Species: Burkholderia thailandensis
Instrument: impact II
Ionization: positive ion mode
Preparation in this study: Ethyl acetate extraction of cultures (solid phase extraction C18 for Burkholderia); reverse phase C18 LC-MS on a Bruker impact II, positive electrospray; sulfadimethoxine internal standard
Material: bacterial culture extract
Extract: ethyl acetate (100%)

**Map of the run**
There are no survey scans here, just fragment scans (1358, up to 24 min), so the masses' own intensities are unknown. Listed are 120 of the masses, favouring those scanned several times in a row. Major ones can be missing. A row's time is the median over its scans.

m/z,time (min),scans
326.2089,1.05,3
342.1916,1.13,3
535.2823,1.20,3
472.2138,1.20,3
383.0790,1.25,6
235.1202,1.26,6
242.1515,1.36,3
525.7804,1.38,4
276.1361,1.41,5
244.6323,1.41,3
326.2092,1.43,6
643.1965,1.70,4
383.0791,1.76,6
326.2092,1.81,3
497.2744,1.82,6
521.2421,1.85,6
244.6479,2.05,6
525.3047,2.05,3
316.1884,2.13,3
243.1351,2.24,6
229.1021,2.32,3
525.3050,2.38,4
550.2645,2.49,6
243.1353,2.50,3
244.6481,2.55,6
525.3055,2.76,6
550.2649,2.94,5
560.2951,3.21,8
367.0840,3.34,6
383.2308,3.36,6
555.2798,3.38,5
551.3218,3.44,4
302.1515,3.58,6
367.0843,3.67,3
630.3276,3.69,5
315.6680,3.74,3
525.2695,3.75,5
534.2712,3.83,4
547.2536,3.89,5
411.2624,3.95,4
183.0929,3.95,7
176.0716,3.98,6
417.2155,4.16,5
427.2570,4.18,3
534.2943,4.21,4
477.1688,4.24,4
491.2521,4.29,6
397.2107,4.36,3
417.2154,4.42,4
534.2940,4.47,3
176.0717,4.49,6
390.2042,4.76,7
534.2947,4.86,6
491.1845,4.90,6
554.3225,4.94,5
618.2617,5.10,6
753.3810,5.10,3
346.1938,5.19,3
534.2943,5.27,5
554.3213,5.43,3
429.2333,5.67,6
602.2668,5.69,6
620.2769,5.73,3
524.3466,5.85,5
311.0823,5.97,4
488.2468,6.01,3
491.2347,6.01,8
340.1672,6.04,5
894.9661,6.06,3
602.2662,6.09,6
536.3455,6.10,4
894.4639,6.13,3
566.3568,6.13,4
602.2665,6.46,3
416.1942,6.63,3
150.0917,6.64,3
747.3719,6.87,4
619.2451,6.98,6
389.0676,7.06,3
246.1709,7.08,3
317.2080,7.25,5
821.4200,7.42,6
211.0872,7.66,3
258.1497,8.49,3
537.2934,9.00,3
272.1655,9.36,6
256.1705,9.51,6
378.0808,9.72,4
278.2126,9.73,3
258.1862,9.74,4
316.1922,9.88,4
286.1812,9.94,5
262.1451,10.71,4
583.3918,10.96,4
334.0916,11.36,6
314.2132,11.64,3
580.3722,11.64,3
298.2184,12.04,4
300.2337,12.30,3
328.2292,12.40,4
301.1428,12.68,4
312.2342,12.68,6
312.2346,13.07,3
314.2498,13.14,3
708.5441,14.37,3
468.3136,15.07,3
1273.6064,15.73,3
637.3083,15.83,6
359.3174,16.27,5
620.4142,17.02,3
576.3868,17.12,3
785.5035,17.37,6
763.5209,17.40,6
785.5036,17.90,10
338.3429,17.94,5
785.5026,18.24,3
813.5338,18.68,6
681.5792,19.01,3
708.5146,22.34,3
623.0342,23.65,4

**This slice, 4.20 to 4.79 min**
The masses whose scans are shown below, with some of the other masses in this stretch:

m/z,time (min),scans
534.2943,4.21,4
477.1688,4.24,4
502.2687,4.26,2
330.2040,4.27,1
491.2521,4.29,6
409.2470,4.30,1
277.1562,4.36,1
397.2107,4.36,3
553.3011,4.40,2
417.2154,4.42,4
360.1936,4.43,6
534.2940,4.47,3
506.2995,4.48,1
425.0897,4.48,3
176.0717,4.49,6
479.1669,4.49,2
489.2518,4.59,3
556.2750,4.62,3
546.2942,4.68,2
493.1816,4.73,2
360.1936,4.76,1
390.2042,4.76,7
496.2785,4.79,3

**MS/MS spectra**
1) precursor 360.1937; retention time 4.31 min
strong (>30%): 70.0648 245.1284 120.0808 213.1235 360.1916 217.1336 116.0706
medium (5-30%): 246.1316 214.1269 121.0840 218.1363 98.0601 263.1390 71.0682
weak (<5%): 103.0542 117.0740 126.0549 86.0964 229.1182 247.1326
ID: [M+H]+ of C19H25N3O4; probably Phe-Pro-Pro, NC(Cc1ccccc1)C(=O)N1CCCC1C(=O)N1CCCC1C(=O)O or a near isomer.
Assigned peaks: 360.1916 C19H26N3O4+ precursor | 263.1390 C14H19N2O3+ loss of C5H7NO | 245.1284 C14H17N2O2+ | 217.1336 C13H17N2O+ | 213.1235 C10H17N2O3+ | 120.0808 C8H10N+ | 116.0706 C5H10NO2+ | 103.0542 C8H7+ | 98.0601 C5H8NO+ | 70.0648 C4H8N+

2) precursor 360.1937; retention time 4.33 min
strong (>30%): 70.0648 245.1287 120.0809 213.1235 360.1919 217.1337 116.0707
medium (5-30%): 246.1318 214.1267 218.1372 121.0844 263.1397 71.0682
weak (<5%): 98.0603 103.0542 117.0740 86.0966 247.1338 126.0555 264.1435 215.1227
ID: [M+H]+ of C19H25N3O4; probably Phe-Pro-Pro, NC(Cc1ccccc1)C(=O)N1CCCC1C(=O)N1CCCC1C(=O)O or a near isomer. Class: Polypeptides.
Assigned peaks: 360.1919 C19H26N3O4+ precursor | 263.1397 C14H19N2O3+ loss of C5H7NO | 245.1287 C14H17N2O2+ | 217.1337 C13H17N2O+ | 213.1235 C10H17N2O3+ | 120.0809 C8H10N+ | 116.0707 C5H10NO2+ | 103.0542 C8H7+ | 98.0603 C5H8NO+ | 70.0648 C4H8N+

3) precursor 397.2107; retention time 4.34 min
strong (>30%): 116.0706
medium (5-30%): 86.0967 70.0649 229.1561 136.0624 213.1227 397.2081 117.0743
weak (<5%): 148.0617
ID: C18H29N4O6+; most likely C18H28N4O6 as [M+H]+. No structure assigned.
Possible structures for C18H28N4O6 [M+H]+ (probability): CC(C)CC(NC(=O)CNC(=O)C1CCC(=O)N1)C(=O)N1CCCC1C(=O)O (in silico) 14% | CCC(C)C(NC(=O)CNC(=O)C1CCC(=O)N1)C(=O)N1CCCC1C(=O)O (in silico) 6% | none of these 80%
Assigned peaks: 397.2081 C18H29N4O6+ precursor | 229.1561 C11H21N2O3+ | 213.1227 C10H17N2O3+ | 116.0706 C5H10NO2+ | 86.0967 C5H12N+ | 70.0649 C4H8N+

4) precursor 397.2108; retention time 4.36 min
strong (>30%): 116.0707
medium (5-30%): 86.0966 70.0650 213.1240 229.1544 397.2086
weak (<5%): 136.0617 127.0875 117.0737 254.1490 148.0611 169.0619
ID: C18H29N4O6+; most likely C18H28N4O6 as [M+H]+. No structure assigned. Class: Polypeptides.
Possible structures for C18H28N4O6 [M+H]+ (probability): CC(C)CC(NC(=O)CNC(=O)C1CCC(=O)N1)C(=O)N1CCCC1C(=O)O (in silico) 14% | CCC(C)C(NC(=O)CNC(=O)C1CCC(=O)N1)C(=O)N1CCCC1C(=O)O (in silico) 6% | none of these 80%
Assigned peaks: 397.2086 C18H29N4O6+ precursor | 229.1544 C11H21N2O3+ | 213.1240 C10H17N2O3+ | 127.0875 C6H11N2O+ | 116.0707 C5H10NO2+ | 86.0966 C5H12N+ | 70.0650 C4H8N+

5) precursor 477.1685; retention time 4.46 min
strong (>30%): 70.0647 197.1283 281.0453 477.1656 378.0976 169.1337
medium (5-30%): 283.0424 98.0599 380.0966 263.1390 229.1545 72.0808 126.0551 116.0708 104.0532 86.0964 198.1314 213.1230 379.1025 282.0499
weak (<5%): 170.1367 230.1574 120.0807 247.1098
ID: Low-mass fragments fit 126.0551 C6H8NO2+, 116.0708 C5H10NO2+, 86.0964 C5H12N+, 72.0808 C4H10N+, 70.0647 C4H8N+. Often a marker: 70.0647 (proline immonium); isomers are possible.

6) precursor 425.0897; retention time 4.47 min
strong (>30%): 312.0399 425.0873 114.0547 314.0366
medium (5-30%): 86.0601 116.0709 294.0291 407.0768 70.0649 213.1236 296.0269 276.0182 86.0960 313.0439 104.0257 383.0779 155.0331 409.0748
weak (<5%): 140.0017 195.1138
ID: [M+H]+ of C16H22Cl2N2O7; best candidate, uncertain: CC(=O)NC(C)C(=O)NC1C2C(=C(O)CC(O)C2O)C(=O)OC1(C)C(Cl)Cl.
Possible structures for C16H22Cl2N2O7 [M+H]+ (probability): CC(=O)NC(C)C(=O)NC1C2C(=C(O)CC(O)C2O)C(=O)OC1(C)C(Cl)Cl 56% | none of these 44%
Assigned peaks: 425.0873 C16H23Cl2N2O7+ precursor | 407.0768 C16H21Cl2N2O6+ loss of H2O | 383.0779 C14H21Cl2N2O6+ loss of C2H2O | 312.0399 C11H16Cl2NO5+ | 294.0291 C11H14Cl2NO4+ | 276.0182 C11H12Cl2NO3+ | 213.1236 C10H17N2O3+ | 155.0331 C7H7O4+ | 116.0709 C5H10NO2+ | 114.0547 C5H8NO2+ | 104.0257 C4H7ClN+ | 86.0960 C5H12N+ | 86.0601 C4H8NO+ | 70.0649 C4H8N+

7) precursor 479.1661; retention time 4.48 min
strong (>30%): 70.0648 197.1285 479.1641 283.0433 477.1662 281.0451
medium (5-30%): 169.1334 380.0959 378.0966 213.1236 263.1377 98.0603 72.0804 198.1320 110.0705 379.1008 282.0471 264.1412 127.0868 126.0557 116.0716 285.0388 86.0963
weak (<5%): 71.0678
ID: Ranked ion formulas (unconfirmed): C26H27N2O5S+ 0.14. Low-mass fragments fit 127.0868 C6H11N2O+, 126.0557 C6H8NO2+, 116.0716 C5H10NO2+, 110.0705 C5H8N3+, 98.0603 C5H8NO+, 86.0963 C5H12N+, 72.0804 C4H10N+, 70.0648 C4H8N+. Often a marker: 70.0648 (proline immonium); isomers are possible.

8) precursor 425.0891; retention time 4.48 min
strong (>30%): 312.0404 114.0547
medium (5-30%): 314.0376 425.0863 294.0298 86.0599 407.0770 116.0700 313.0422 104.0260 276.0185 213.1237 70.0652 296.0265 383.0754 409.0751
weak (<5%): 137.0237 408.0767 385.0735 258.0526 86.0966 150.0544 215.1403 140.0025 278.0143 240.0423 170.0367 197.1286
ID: [M+H]+ of C16H22Cl2N2O7; best candidate, uncertain: CC(=O)NC(C)C(=O)NC1C2C(=C(O)CC(O)C2O)C(=O)OC1(C)C(Cl)Cl.
Possible structures for C16H22Cl2N2O7 [M+H]+ (probability): CC(=O)NC(C)C(=O)NC1C2C(=C(O)CC(O)C2O)C(=O)OC1(C)C(Cl)Cl 57% | none of these 43%
Assigned peaks: 425.0863 C16H23Cl2N2O7+ precursor | 407.0770 C16H21Cl2N2O6+ loss of H2O | 383.0754 C14H21Cl2N2O6+ loss of C2H2O | 312.0404 C11H16Cl2NO5+ | 294.0298 C11H14Cl2NO4+ | 276.0185 C11H12Cl2NO3+ | 258.0526 C11H13ClNO4+ | 215.1403 C10H19N2O3+ | 213.1237 C10H17N2O3+ | 150.0544 C8H8NO2+ | 137.0237 C7H5O3+ | 116.0700 C5H10NO2+ | 114.0547 C5H8NO2+ | 104.0260 C4H7ClN+ | 86.0966 C5H12N+ | 86.0599 C4H8NO+ | 70.0652 C4H8N+

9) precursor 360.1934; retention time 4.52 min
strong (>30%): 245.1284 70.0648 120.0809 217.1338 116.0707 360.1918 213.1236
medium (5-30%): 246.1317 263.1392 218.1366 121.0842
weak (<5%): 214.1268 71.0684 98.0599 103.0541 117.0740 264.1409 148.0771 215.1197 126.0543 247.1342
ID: [M+H]+ of C19H25N3O4; probably Phe-Pro-Pro, NC(Cc1ccccc1)C(=O)N1CCCC1C(=O)N1CCCC1C(=O)O or a near isomer. Class: Polypeptides.
Assigned peaks: 360.1918 C19H26N3O4+ precursor | 263.1392 C14H19N2O3+ loss of C5H7NO | 245.1284 C14H17N2O2+ | 217.1338 C13H17N2O+ | 213.1236 C10H17N2O3+ | 120.0809 C8H10N+ | 116.0707 C5H10NO2+ | 70.0648 C4H8N+

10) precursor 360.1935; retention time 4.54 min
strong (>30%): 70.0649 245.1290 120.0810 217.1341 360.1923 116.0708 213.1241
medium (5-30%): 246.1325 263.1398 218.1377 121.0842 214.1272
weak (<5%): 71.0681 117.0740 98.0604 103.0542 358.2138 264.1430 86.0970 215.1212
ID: [M+H]+ of C19H25N3O4; probably Phe-Pro-Pro, NC(Cc1ccccc1)C(=O)N1CCCC1C(=O)N1CCCC1C(=O)O or a near isomer. Class: Polypeptides.
Assigned peaks: 360.1923 C19H26N3O4+ precursor | 263.1398 C14H19N2O3+ loss of C5H7NO | 245.1290 C14H17N2O2+ | 217.1341 C13H17N2O+ | 213.1241 C10H17N2O3+ | 120.0810 C8H10N+ | 116.0708 C5H10NO2+ | 70.0649 C4H8N+

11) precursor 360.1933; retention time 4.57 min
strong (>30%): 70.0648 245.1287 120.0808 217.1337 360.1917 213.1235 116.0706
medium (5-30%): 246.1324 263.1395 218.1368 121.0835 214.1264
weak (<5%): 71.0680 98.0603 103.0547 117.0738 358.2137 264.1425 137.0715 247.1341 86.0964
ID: [M+H]+ of C19H25N3O4; probably Phe-Pro-Pro, NC(Cc1ccccc1)C(=O)N1CCCC1C(=O)N1CCCC1C(=O)O or a near isomer. Class: Polypeptides.
Assigned peaks: 360.1917 C19H26N3O4+ precursor | 263.1395 C14H19N2O3+ loss of C5H7NO | 245.1287 C14H17N2O2+ | 217.1337 C13H17N2O+ | 213.1235 C10H17N2O3+ | 120.0808 C8H10N+ | 116.0706 C5H10NO2+ | 70.0648 C4H8N+

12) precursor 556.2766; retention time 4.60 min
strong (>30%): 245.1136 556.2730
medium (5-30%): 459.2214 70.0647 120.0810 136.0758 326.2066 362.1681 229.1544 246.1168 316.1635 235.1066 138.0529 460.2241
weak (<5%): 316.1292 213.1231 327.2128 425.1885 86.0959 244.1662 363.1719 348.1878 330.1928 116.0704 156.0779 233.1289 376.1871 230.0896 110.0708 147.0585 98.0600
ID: C26H39N5NaO7+; most likely C26H39N5O7 as [M+Na]+. No structure assigned. Another ion of the same compound would help confirm this.
Assigned peaks: 556.2730 C26H39N5NaO7+ precursor | 229.1544 C11H21N2O3+ | 213.1231 C10H17N2O3+ | 138.0529 C5H9NNaO2+ | 136.0758 C8H10NO+ | 120.0810 C8H10N+ | 70.0647 C4H8N+

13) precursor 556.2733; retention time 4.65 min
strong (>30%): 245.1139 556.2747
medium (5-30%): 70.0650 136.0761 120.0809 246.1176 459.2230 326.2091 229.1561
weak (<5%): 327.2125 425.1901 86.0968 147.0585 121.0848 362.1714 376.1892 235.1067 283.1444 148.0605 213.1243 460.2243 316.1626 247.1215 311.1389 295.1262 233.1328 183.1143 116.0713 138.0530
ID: Ranked ion formulas (unconfirmed): C22H42N3O13+ 0.14. Low-mass fragments fit 136.0761 C8H10NO+, 120.0809 C8H10N+, 70.0650 C4H8N+. Often a marker: 136.0761 (tyrosine immonium), 120.0809 (phenylalanine immonium), 70.0650 (proline immonium); isomers are possible.

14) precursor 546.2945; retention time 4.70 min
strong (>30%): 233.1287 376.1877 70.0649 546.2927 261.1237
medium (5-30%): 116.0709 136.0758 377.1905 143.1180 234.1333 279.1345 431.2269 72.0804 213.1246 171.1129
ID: [M+H]+ of C27H39N5O7; a weak lead is CC(N)C(=O)NC(C(=O)N1CCCC1C(=O)NC(Cc1ccc(O)cc1)C(=O)N1CCCC1C(=O)O)C(C)C or something close to it. Class: Polypeptides.
Assigned peaks: 546.2927 C27H40N5O7+ precursor | 431.2269 C22H31N4O5+ | 376.1877 C19H26N3O5+ | 279.1345 C14H19N2O4+ | 261.1237 C14H17N2O3+ | 233.1287 C13H17N2O2+ | 213.1246 C10H17N2O3+ | 171.1129 C8H15N2O2+ | 143.1180 C7H15N2O+ | 136.0758 C8H10NO+ | 116.0709 C5H10NO2+ | 72.0804 C4H10N+ | 70.0649 C4H8N+

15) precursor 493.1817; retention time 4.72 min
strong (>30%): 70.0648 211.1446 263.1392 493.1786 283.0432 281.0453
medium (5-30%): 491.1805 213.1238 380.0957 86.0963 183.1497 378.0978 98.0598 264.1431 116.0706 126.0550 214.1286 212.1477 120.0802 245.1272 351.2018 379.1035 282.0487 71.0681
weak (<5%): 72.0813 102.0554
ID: Ranked ion formulas (unconfirmed): C27H29N2O5S+ 0.10. Low-mass fragments fit 120.0802 C8H10N+, 116.0706 C5H10NO2+, 86.0963 C5H12N+, 70.0648 C4H8N+. Often a marker: 86.0963 (leucine or isoleucine immonium), 70.0648 (proline immonium); isomers are possible.

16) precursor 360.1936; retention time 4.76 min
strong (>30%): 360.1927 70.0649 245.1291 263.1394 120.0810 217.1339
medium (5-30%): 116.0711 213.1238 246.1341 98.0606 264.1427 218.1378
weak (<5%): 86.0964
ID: [M+H]+ of C19H25N3O4; probably Phe-Pro-Pro, NC(Cc1ccccc1)C(=O)N1CCCC1C(=O)N1CCCC1C(=O)O or a near isomer. Class: Polypeptides.
Assigned peaks: 360.1927 C19H26N3O4+ precursor | 263.1394 C14H19N2O3+ loss of C5H7NO | 245.1291 C14H17N2O2+ | 217.1339 C13H17N2O+ | 213.1238 C10H17N2O3+ | 120.0810 C8H10N+ | 116.0711 C5H10NO2+ | 98.0606 C5H8NO+ | 86.0964 C5H12N+ | 70.0649 C4H8N+

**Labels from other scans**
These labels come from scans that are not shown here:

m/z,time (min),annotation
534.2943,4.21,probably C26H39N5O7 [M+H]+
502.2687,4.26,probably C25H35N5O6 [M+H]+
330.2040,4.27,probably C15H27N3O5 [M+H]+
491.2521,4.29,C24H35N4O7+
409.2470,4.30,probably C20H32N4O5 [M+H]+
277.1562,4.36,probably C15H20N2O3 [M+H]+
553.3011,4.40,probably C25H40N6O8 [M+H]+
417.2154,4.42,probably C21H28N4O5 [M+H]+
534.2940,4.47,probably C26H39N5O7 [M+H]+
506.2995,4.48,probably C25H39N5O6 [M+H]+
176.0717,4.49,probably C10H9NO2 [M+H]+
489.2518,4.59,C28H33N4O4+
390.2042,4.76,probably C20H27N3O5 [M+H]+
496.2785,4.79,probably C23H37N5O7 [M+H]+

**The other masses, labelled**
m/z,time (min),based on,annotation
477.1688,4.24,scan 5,unassigned
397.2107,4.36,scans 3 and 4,probably C18H28N4O6 [M+H]+
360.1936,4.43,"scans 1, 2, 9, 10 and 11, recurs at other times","likely Phe-Pro-Pro or an isomer, C19H25N3O4 [M+H]+ (perhaps background, or a peak's tail)"
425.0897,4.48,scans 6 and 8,"tentatively CC(=O)NC(C)C(=O)NC1C2C(=C(O)CC(O)C2O)C(=O)OC1(C)C(Cl)Cl, C16H22Cl2N2O7 [M+H]+"
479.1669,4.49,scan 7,unassigned
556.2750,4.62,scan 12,probably C26H39N5O7 [M+Na]+
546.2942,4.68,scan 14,"tentatively CC(N)C(=O)NC(C(=O)N1CCCC1C(=O)NC(Cc1ccc(O)cc1)C(=O)N1CCCC1C(=O)O)C(C)C or an isomer, C27H39N5O7 [M+H]+"
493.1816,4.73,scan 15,unassigned
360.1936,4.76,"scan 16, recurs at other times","likely Phe-Pro-Pro or an isomer, C19H25N3O4 [M+H]+ (perhaps background, or a peak's tail)"